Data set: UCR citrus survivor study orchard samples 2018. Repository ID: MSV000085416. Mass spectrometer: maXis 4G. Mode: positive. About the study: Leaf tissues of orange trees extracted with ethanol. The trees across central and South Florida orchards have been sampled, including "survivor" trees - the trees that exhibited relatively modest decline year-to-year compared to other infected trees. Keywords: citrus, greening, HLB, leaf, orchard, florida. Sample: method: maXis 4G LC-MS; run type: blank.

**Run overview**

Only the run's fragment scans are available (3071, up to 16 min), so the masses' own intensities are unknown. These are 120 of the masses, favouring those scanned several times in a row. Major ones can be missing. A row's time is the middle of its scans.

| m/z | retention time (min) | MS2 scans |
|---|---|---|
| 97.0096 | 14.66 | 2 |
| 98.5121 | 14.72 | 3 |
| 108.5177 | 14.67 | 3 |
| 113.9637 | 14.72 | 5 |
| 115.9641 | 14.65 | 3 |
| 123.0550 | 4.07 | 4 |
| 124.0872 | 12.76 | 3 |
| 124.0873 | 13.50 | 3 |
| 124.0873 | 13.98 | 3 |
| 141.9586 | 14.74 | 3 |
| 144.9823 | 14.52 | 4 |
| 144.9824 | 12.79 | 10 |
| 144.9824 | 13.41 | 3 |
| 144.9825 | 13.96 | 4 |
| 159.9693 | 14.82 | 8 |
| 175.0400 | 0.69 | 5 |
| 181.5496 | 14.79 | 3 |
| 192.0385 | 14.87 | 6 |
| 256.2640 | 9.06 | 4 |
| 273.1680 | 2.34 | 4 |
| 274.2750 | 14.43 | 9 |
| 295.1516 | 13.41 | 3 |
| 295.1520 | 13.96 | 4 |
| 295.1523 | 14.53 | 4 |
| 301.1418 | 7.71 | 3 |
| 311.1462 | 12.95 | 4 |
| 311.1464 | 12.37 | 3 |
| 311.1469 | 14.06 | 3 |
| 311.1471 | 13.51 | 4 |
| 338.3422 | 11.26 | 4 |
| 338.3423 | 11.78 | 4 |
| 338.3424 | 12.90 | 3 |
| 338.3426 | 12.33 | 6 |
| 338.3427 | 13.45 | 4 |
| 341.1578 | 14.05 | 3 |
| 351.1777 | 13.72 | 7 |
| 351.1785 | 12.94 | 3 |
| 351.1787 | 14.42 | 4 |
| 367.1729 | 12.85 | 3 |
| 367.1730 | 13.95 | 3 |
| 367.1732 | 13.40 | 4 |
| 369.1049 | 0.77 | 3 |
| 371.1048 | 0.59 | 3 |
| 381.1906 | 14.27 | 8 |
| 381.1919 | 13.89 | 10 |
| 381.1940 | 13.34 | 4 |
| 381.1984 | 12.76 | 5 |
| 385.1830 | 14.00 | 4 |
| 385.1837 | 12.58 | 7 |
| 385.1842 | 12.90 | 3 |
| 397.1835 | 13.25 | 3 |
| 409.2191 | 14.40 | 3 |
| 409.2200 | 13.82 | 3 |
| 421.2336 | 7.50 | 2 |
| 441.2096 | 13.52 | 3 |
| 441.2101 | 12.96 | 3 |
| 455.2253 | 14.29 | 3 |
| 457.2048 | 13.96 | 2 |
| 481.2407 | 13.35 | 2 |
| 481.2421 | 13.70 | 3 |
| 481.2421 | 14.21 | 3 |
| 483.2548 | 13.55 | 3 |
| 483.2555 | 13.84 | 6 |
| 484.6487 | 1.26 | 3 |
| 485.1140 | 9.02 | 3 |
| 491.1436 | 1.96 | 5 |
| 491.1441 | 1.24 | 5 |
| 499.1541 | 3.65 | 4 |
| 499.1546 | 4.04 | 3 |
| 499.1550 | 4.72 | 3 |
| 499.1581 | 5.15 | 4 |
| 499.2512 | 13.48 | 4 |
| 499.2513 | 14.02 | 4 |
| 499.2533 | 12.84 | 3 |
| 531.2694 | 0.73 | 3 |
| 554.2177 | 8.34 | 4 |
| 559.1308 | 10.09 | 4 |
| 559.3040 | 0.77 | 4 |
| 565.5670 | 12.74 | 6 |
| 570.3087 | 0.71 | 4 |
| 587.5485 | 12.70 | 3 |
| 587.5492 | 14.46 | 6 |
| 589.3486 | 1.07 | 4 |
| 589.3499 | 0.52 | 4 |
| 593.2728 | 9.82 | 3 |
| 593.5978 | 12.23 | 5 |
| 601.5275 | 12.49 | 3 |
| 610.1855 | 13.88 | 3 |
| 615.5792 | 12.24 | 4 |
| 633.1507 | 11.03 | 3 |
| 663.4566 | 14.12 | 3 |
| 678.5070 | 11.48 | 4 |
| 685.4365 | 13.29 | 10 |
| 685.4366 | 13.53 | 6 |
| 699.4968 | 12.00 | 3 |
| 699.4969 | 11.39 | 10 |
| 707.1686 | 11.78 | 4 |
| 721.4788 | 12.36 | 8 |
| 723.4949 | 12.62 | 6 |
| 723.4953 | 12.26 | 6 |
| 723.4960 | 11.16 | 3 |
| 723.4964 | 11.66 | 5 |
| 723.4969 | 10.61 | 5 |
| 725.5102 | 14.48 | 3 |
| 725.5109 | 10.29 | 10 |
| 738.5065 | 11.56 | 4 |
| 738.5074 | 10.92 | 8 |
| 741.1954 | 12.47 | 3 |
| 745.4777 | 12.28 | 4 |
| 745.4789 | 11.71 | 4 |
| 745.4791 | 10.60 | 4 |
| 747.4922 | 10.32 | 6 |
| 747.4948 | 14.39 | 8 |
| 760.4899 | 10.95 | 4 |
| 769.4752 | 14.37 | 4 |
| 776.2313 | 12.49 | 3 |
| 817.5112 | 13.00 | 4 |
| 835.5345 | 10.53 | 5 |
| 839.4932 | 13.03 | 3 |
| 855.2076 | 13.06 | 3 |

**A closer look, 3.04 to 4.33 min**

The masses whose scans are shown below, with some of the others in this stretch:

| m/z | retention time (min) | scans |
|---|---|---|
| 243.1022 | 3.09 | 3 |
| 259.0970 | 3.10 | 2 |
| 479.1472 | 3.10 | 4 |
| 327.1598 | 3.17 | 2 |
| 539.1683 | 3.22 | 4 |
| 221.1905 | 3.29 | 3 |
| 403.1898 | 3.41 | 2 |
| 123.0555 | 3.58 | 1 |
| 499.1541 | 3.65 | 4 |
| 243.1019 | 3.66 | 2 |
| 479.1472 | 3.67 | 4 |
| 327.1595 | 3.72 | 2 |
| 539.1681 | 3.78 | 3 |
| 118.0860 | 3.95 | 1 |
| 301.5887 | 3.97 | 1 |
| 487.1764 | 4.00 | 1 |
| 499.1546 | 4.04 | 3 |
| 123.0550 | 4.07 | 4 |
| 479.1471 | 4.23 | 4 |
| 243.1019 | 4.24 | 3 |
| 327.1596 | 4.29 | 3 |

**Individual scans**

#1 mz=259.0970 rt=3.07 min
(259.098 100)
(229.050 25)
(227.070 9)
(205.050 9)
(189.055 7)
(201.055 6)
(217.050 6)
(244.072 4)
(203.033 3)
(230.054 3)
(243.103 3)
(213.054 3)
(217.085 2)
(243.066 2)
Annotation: The ion is C15H15O4+. Likely class: Coumarins and derivatives.
Annotated peaks: 189.055: C11H9O3+ loss of C4H6O; 201.055: C12H9O3+ loss of C3H6O; 205.050: C11H9O4+ loss of C4H6; 213.054: C13H9O3+ loss of C2H6O; 217.050: C12H9O4+ loss of C3H6; 217.085: C13H13O3+ loss of C2H2O; 227.070: C14H11O3+ loss of CH4O; 229.050: C13H9O4+ loss of C2H6; 243.066: C14H11O4+ loss of CH4; 259.098: C15H15O4+ precursor

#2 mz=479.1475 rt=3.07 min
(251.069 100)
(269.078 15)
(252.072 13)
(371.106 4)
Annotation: The ion is C28H24NaO6+.
Annotated peaks: 251.069: C14H12NaO3+; 269.078: C14H14NaO4+

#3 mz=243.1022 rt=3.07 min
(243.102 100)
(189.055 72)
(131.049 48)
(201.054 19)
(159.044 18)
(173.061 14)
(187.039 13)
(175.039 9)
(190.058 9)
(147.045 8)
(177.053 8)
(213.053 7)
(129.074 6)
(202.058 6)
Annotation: The ion is C15H15O3+. Likely class: Coumarins and derivatives.
Annotated peaks: 131.049: C9H7O+; 147.045: C9H7O2+ loss of C6H8O; 159.044: C10H7O2+ loss of C5H8O; 173.061: C11H9O2+ loss of C4H6O; 175.039: C10H7O3+ loss of C5H8; 187.039: C11H7O3+ loss of C4H8; 189.055: C11H9O3+ loss of C4H6; 201.054: C12H9O3+ loss of C3H6; 243.102: C15H15O3+ precursor

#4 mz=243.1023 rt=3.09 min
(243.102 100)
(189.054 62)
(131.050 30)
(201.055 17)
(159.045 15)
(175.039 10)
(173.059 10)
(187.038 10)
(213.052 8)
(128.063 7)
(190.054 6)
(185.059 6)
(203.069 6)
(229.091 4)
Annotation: The ion is C15H15O3+.
Annotated peaks: 128.063: C10H8+•; 131.050: C9H7O+; 173.059: C11H9O2+ loss of C4H6O; 175.039: C10H7O3+ loss of C5H8; 185.059: C12H9O2+ loss of C3H6O; 189.054: C11H9O3+ loss of C4H6; 201.055: C12H9O3+ loss of C3H6; 243.102: C15H15O3+ precursor

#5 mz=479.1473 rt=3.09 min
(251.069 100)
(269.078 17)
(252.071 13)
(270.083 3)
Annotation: The ion is C28H24NaO6+. Likely class: Coumarins and derivatives.
Annotated peaks: 251.069: C14H12NaO3+; 269.078: C14H14NaO4+

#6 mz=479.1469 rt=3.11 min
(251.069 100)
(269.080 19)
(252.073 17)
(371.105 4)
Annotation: The ion is C28H24NaO6+.
Annotated peaks: 251.069: C14H12NaO3+; 269.080: C14H14NaO4+

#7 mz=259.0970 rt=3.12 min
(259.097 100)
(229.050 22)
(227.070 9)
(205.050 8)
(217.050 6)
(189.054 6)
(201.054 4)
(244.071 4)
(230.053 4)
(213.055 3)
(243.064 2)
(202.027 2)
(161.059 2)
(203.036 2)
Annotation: The ion is C15H15O4+. Likely class: Coumarins and derivatives.
Annotated peaks: 161.059: C10H9O2+ loss of C5H6O2; 189.054: C11H9O3+ loss of C4H6O; 201.054: C12H9O3+ loss of C3H6O; 205.050: C11H9O4+ loss of C4H6; 213.055: C13H9O3+ loss of C2H6O; 217.050: C12H9O4+ loss of C3H6; 227.070: C14H11O3+ loss of CH4O; 229.050: C13H9O4+ loss of C2H6; 243.064: C14H11O4+ loss of CH4; 259.097: C15H15O4+ precursor

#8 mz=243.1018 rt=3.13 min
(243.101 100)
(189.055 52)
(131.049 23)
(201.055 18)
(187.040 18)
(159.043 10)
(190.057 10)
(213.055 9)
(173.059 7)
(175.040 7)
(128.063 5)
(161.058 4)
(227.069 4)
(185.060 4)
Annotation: The ion is C15H15O3+.
Annotated peaks: 128.063: C10H8+•; 131.049: C9H7O+; 175.040: C10H7O3+ loss of C5H8; 185.060: C12H9O2+ loss of C3H6O; 187.040: C11H7O3+ loss of C4H8; 189.055: C11H9O3+ loss of C4H6; 201.055: C12H9O3+ loss of C3H6; 213.055: C13H9O3+ loss of C2H6; 227.069: C14H11O3+ loss of CH4; 243.101: C15H15O3+ precursor

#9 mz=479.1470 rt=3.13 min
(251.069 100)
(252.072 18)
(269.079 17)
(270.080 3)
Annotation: The ion is C28H24NaO6+. Likely class: Coumarins and derivatives.
Annotated peaks: 251.069: C14H12NaO3+; 269.079: C14H14NaO4+

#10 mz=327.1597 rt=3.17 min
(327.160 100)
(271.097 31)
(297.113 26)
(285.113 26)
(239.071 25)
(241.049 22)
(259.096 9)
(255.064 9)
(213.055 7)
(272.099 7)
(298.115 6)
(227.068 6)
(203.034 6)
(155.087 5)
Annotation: Ion C20H23O4+, likely [M+H]+ of C20H22O4; structure open.
Annotated peaks: 203.034: C11H7O4+; 213.055: C13H9O3+; 239.071: C15H11O3+ loss of C5H12O; 241.049: C14H9O4+ loss of C6H14; 255.064: C15H11O4+ loss of C5H12; 259.096: C15H15O4+ loss of C5H8; 271.097: C16H15O4+ loss of C4H8; 285.113: C17H17O4+ loss of C3H6; 297.113: C18H17O4+ loss of C2H6; 327.160: C20H23O4+ precursor
Ranked candidates for C20H22O4 [M+H]+: Dentatin, C=CC(C)(C)c1c2c(c(OC)c3ccc(=O)oc13)C=CC(C)(C)O2 (0.29); C=CC(C)(C)c1c(OC)c2c(c3ccc(=O)oc13)OC(C)(C)C=C2 (0.17); other (0.54)

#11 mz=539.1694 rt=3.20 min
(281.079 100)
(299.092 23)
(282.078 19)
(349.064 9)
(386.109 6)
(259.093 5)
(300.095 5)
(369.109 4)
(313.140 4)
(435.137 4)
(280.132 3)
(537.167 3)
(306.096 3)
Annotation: The ion is C30H28NaO8+.
Annotated peaks: 259.093: C13H16NaO4+; 281.079: C15H14NaO4+; 299.092: C17H15O5+; 369.109: C22H18NaO4+

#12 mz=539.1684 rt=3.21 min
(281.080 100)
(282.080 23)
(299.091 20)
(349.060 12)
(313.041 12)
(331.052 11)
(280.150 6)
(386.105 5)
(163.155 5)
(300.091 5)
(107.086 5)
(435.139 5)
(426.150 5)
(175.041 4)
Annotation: The ion is C30H28NaO8+.
Annotated peaks: 107.086: C8H11+; 281.080: C17H13O4+; 299.091: C17H15O5+

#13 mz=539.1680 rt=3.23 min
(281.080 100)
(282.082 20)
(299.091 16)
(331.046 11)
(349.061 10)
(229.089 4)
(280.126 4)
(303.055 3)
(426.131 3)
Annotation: The ion is C30H28NaO8+.
Annotated peaks: 299.091: C17H15O5+; 331.046: C16H11O8+

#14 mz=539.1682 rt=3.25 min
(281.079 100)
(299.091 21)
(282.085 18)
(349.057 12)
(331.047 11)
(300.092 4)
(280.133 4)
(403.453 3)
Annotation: The ion is C30H28NaO8+.
Annotated peaks: 281.079: C15H14NaO4+

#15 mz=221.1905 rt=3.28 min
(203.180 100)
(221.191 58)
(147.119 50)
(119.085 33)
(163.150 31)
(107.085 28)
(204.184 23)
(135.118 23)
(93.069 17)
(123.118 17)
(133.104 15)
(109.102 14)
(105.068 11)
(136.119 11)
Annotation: The ion is C15H25O+.
Annotated peaks: 93.069: C7H9+; 107.085: C8H11+; 109.102: C8H13+; 119.085: C9H11+; 135.118: C10H15+ loss of C5H10O; 203.180: C15H23+ loss of H2O; 221.191: C15H25O+ precursor

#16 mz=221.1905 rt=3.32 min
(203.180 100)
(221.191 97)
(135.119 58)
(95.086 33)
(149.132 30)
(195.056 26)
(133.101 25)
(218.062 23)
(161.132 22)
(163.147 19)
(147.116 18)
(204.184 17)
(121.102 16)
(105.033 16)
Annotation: The ion is C15H25O+.
Annotated peaks: 95.086: C7H11+; 121.102: C9H13+; 133.101: C10H13+ loss of C5H12O; 149.132: C11H17+ loss of C4H8O; 161.132: C12H17+ loss of C3H8O; 203.180: C15H23+ loss of H2O; 221.191: C15H25O+ precursor

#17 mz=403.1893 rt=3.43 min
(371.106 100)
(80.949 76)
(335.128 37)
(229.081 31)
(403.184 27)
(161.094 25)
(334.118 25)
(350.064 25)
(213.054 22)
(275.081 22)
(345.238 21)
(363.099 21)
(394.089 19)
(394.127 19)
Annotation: Losses from the precursor: C5H8 to 335.128.

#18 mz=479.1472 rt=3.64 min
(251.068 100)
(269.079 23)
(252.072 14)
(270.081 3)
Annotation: The ion is C28H24NaO6+.
Annotated peaks: 251.068: C14H12NaO3+; 269.079: C14H14NaO4+

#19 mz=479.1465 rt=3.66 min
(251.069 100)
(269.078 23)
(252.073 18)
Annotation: The ion is C28H24NaO6+. Likely class: Coumarins and derivatives.
Annotated peaks: 251.069: C14H12NaO3+; 269.078: C14H14NaO4+

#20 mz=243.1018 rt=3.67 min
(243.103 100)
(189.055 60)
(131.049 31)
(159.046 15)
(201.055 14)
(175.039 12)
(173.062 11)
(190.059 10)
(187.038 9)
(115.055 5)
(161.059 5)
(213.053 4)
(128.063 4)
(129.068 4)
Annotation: The ion is C15H15O3+.
Annotated peaks: 115.055: C9H7+; 131.049: C9H7O+; 161.059: C10H9O2+ loss of C5H6O; 175.039: C10H7O3+ loss of C5H8; 187.038: C11H7O3+ loss of C4H8; 189.055: C11H9O3+ loss of C4H6; 201.055: C12H9O3+ loss of C3H6; 243.103: C15H15O3+ precursor

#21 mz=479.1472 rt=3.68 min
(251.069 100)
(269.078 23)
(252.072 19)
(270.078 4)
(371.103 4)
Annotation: The ion is C28H24NaO6+. Likely class: Coumarins and derivatives.
Annotated peaks: 251.069: C14H12NaO3+; 269.078: C14H14NaO4+

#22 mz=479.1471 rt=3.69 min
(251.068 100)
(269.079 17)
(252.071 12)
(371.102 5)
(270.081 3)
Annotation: The ion is C28H24NaO6+.
Annotated peaks: 251.068: C14H12NaO3+; 269.079: C14H14NaO4+

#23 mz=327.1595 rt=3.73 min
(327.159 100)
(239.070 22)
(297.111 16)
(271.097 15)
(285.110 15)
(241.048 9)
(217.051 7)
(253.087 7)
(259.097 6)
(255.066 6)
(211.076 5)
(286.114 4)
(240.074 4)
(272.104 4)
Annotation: Ion C20H23O4+, likely [M+H]+ of C20H22O4; structure open.
Annotated peaks: 211.076: C14H11O2+; 239.070: C15H11O3+ loss of C5H12O; 253.087: C16H13O3+ loss of C4H10O; 255.066: C15H11O4+ loss of C5H12; 259.097: C15H15O4+ loss of C5H8; 271.097: C16H15O4+ loss of C4H8; 272.104: C16H16O4+•; 297.111: C18H17O4+ loss of C2H6; 327.159: C20H23O4+ precursor
Ranked candidates for C20H22O4 [M+H]+: Dentatin, C=CC(C)(C)c1c2c(c(OC)c3ccc(=O)oc13)C=CC(C)(C)O2 (0.29); C=CC(C)(C)c1c(OC)c2c(c3ccc(=O)oc13)OC(C)(C)C=C2 (0.17); other (0.54)

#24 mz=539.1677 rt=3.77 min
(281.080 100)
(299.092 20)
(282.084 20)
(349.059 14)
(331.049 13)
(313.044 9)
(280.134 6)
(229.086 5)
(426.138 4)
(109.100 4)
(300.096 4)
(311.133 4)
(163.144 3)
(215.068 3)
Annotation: The ion is C30H28NaO8+.
Annotated peaks: 109.100: C8H13+; 229.086: C14H13O3+; 299.092: C17H15O5+

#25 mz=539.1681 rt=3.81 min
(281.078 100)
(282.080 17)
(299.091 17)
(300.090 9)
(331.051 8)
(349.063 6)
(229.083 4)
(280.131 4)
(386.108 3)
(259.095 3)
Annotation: The ion is C30H28NaO8+.
Annotated peaks: 281.078: C15H14NaO4+

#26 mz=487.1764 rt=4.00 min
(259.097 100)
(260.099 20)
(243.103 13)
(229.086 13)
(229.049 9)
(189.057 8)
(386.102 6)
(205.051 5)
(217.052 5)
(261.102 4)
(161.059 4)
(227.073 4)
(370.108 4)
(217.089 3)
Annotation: Best ion formula, uncertain: C29H27O7+. The call may need more than this one scan.
Annotated peaks: 205.051: C11H9O4+; 229.049: C13H9O4+; 229.086: C14H13O3+; 243.103: C15H15O3+; 259.097: C15H15O4+

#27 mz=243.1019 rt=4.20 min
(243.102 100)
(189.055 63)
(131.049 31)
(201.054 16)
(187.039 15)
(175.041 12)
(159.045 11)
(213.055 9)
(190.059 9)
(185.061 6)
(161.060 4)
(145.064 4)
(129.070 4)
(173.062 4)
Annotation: The ion is C15H15O3+.
Annotated peaks: 129.070: C10H9+; 131.049: C9H7O+; 159.045: C10H7O2+ loss of C5H8O; 161.060: C10H9O2+ loss of C5H6O; 185.061: C12H9O2+ loss of C3H6O; 187.039: C11H7O3+ loss of C4H8; 189.055: C11H9O3+ loss of C4H6; 201.054: C12H9O3+ loss of C3H6; 213.055: C13H9O3+ loss of C2H6; 243.102: C15H15O3+ precursor

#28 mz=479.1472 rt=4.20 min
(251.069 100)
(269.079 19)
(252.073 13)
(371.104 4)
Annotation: The ion is C28H24NaO6+. Likely class: Coumarins and derivatives.
Annotated peaks: 251.069: C14H12NaO3+; 269.079: C14H14NaO4+; 371.104: C25H16NaO2+

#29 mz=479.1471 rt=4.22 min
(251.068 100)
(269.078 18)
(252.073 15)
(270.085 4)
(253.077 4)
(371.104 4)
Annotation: The ion is C28H24NaO6+.
Annotated peaks: 251.068: C14H12NaO3+; 269.078: C14H14NaO4+

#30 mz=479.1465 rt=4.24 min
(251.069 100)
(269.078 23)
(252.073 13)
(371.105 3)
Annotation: The ion is C28H24NaO6+. Likely class: Coumarins and derivatives.
Annotated peaks: 251.069: C14H12NaO3+; 269.078: C14H14NaO4+

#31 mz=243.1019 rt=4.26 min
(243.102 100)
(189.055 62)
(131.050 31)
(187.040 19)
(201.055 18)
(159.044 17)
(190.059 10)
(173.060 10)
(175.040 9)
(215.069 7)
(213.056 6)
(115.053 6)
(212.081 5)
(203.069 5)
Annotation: The ion is C15H15O3+.
Annotated peaks: 131.050: C9H7O+; 159.044: C10H7O2+ loss of C5H8O; 173.060: C11H9O2+ loss of C4H6O; 175.040: C10H7O3+ loss of C5H8; 189.055: C11H9O3+ loss of C4H6; 201.055: C12H9O3+ loss of C3H6; 213.056: C13H9O3+ loss of C2H6; 243.102: C15H15O3+ precursor

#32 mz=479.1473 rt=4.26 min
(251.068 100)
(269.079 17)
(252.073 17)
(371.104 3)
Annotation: The ion is C28H24NaO6+.
Annotated peaks: 251.068: C14H12NaO3+; 269.079: C14H14NaO4+

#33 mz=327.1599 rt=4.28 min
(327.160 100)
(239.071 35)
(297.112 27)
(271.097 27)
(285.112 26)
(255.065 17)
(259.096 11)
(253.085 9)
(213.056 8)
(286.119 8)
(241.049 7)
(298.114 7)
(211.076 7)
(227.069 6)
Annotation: Ion C20H23O4+, likely [M+H]+ of C20H22O4; structure open.
Annotated peaks: 211.076: C14H11O2+; 213.056: C13H9O3+; 239.071: C15H11O3+ loss of C5H12O; 241.049: C14H9O4+ loss of C6H14; 253.085: C16H13O3+ loss of C4H10O; 255.065: C15H11O4+ loss of C5H12; 259.096: C15H15O4+ loss of C5H8; 271.097: C16H15O4+ loss of C4H8; 285.112: C17H17O4+ loss of C3H6; 297.112: C18H17O4+ loss of C2H6; 327.160: C20H23O4+ precursor
Ranked candidates for C20H22O4 [M+H]+: Dentatin, C=CC(C)(C)c1c2c(c(OC)c3ccc(=O)oc13)C=CC(C)(C)O2 (0.29); C=CC(C)(C)c1c(OC)c2c(c3ccc(=O)oc13)OC(C)(C)C=C2 (0.17); other (0.54)

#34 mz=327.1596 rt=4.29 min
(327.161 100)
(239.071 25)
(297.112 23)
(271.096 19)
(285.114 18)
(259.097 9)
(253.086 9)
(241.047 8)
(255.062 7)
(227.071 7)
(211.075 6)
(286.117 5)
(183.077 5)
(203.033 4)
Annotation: Ion C20H23O4+, likely [M+H]+ of C20H22O4; structure open.
Annotated peaks: 203.033: C11H7O4+; 211.075: C14H11O2+; 227.071: C14H11O3+; 239.071: C15H11O3+ loss of C5H12O; 253.086: C16H13O3+ loss of C4H10O; 259.097: C15H15O4+ loss of C5H8; 271.096: C16H15O4+ loss of C4H8; 285.114: C17H17O4+ loss of C3H6; 297.112: C18H17O4+ loss of C2H6; 327.161: C20H23O4+ precursor
Ranked candidates for C20H22O4 [M+H]+: Dentatin, C=CC(C)(C)c1c2c(c(OC)c3ccc(=O)oc13)C=CC(C)(C)O2 (0.29); C=CC(C)(C)c1c(OC)c2c(c3ccc(=O)oc13)OC(C)(C)C=C2 (0.17); other (0.54)

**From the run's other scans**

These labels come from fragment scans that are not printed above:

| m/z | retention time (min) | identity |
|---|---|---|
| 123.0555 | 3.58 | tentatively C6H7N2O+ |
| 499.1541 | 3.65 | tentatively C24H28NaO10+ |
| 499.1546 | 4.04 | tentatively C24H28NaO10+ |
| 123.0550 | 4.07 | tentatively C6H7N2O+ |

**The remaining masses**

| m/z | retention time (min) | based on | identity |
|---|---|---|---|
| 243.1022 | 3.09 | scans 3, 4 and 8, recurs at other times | C15H15O3+ (perhaps background, or a peak's tail) |
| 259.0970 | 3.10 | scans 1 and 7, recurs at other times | C15H15O4+ (perhaps background, or a peak's tail) |
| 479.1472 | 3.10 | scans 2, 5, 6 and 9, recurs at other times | C28H24NaO6+ (perhaps background, or a peak's tail) |
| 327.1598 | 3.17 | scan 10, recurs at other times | probably C20H22O4 [M+H]+ (perhaps background, or a peak's tail) |
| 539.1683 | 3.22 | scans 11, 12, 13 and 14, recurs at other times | C30H28NaO8+ (perhaps background, or a peak's tail) |
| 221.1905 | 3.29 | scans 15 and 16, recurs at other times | C15H25O+ (perhaps background, or a peak's tail) |
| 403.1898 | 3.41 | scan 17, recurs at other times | unassigned (perhaps background, or a peak's tail) |
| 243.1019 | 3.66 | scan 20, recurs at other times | C15H15O3+ (perhaps background, or a peak's tail) |
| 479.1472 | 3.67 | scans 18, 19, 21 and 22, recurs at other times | C28H24NaO6+ (perhaps background, or a peak's tail) |
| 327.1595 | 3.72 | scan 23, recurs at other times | probably C20H22O4 [M+H]+ (perhaps background, or a peak's tail) |
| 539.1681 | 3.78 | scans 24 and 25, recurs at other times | C30H28NaO8+ (perhaps background, or a peak's tail) |
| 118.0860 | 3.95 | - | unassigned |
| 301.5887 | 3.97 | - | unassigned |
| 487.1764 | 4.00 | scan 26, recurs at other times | tentatively C29H27O7+ (perhaps background, or a peak's tail) |
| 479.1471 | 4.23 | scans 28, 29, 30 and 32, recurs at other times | C28H24NaO6+ (perhaps background, or a peak's tail) |
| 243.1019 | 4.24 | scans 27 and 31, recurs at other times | C15H15O3+ (perhaps background, or a peak's tail) |
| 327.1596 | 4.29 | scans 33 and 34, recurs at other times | probably C20H22O4 [M+H]+ (perhaps background, or a peak's tail) |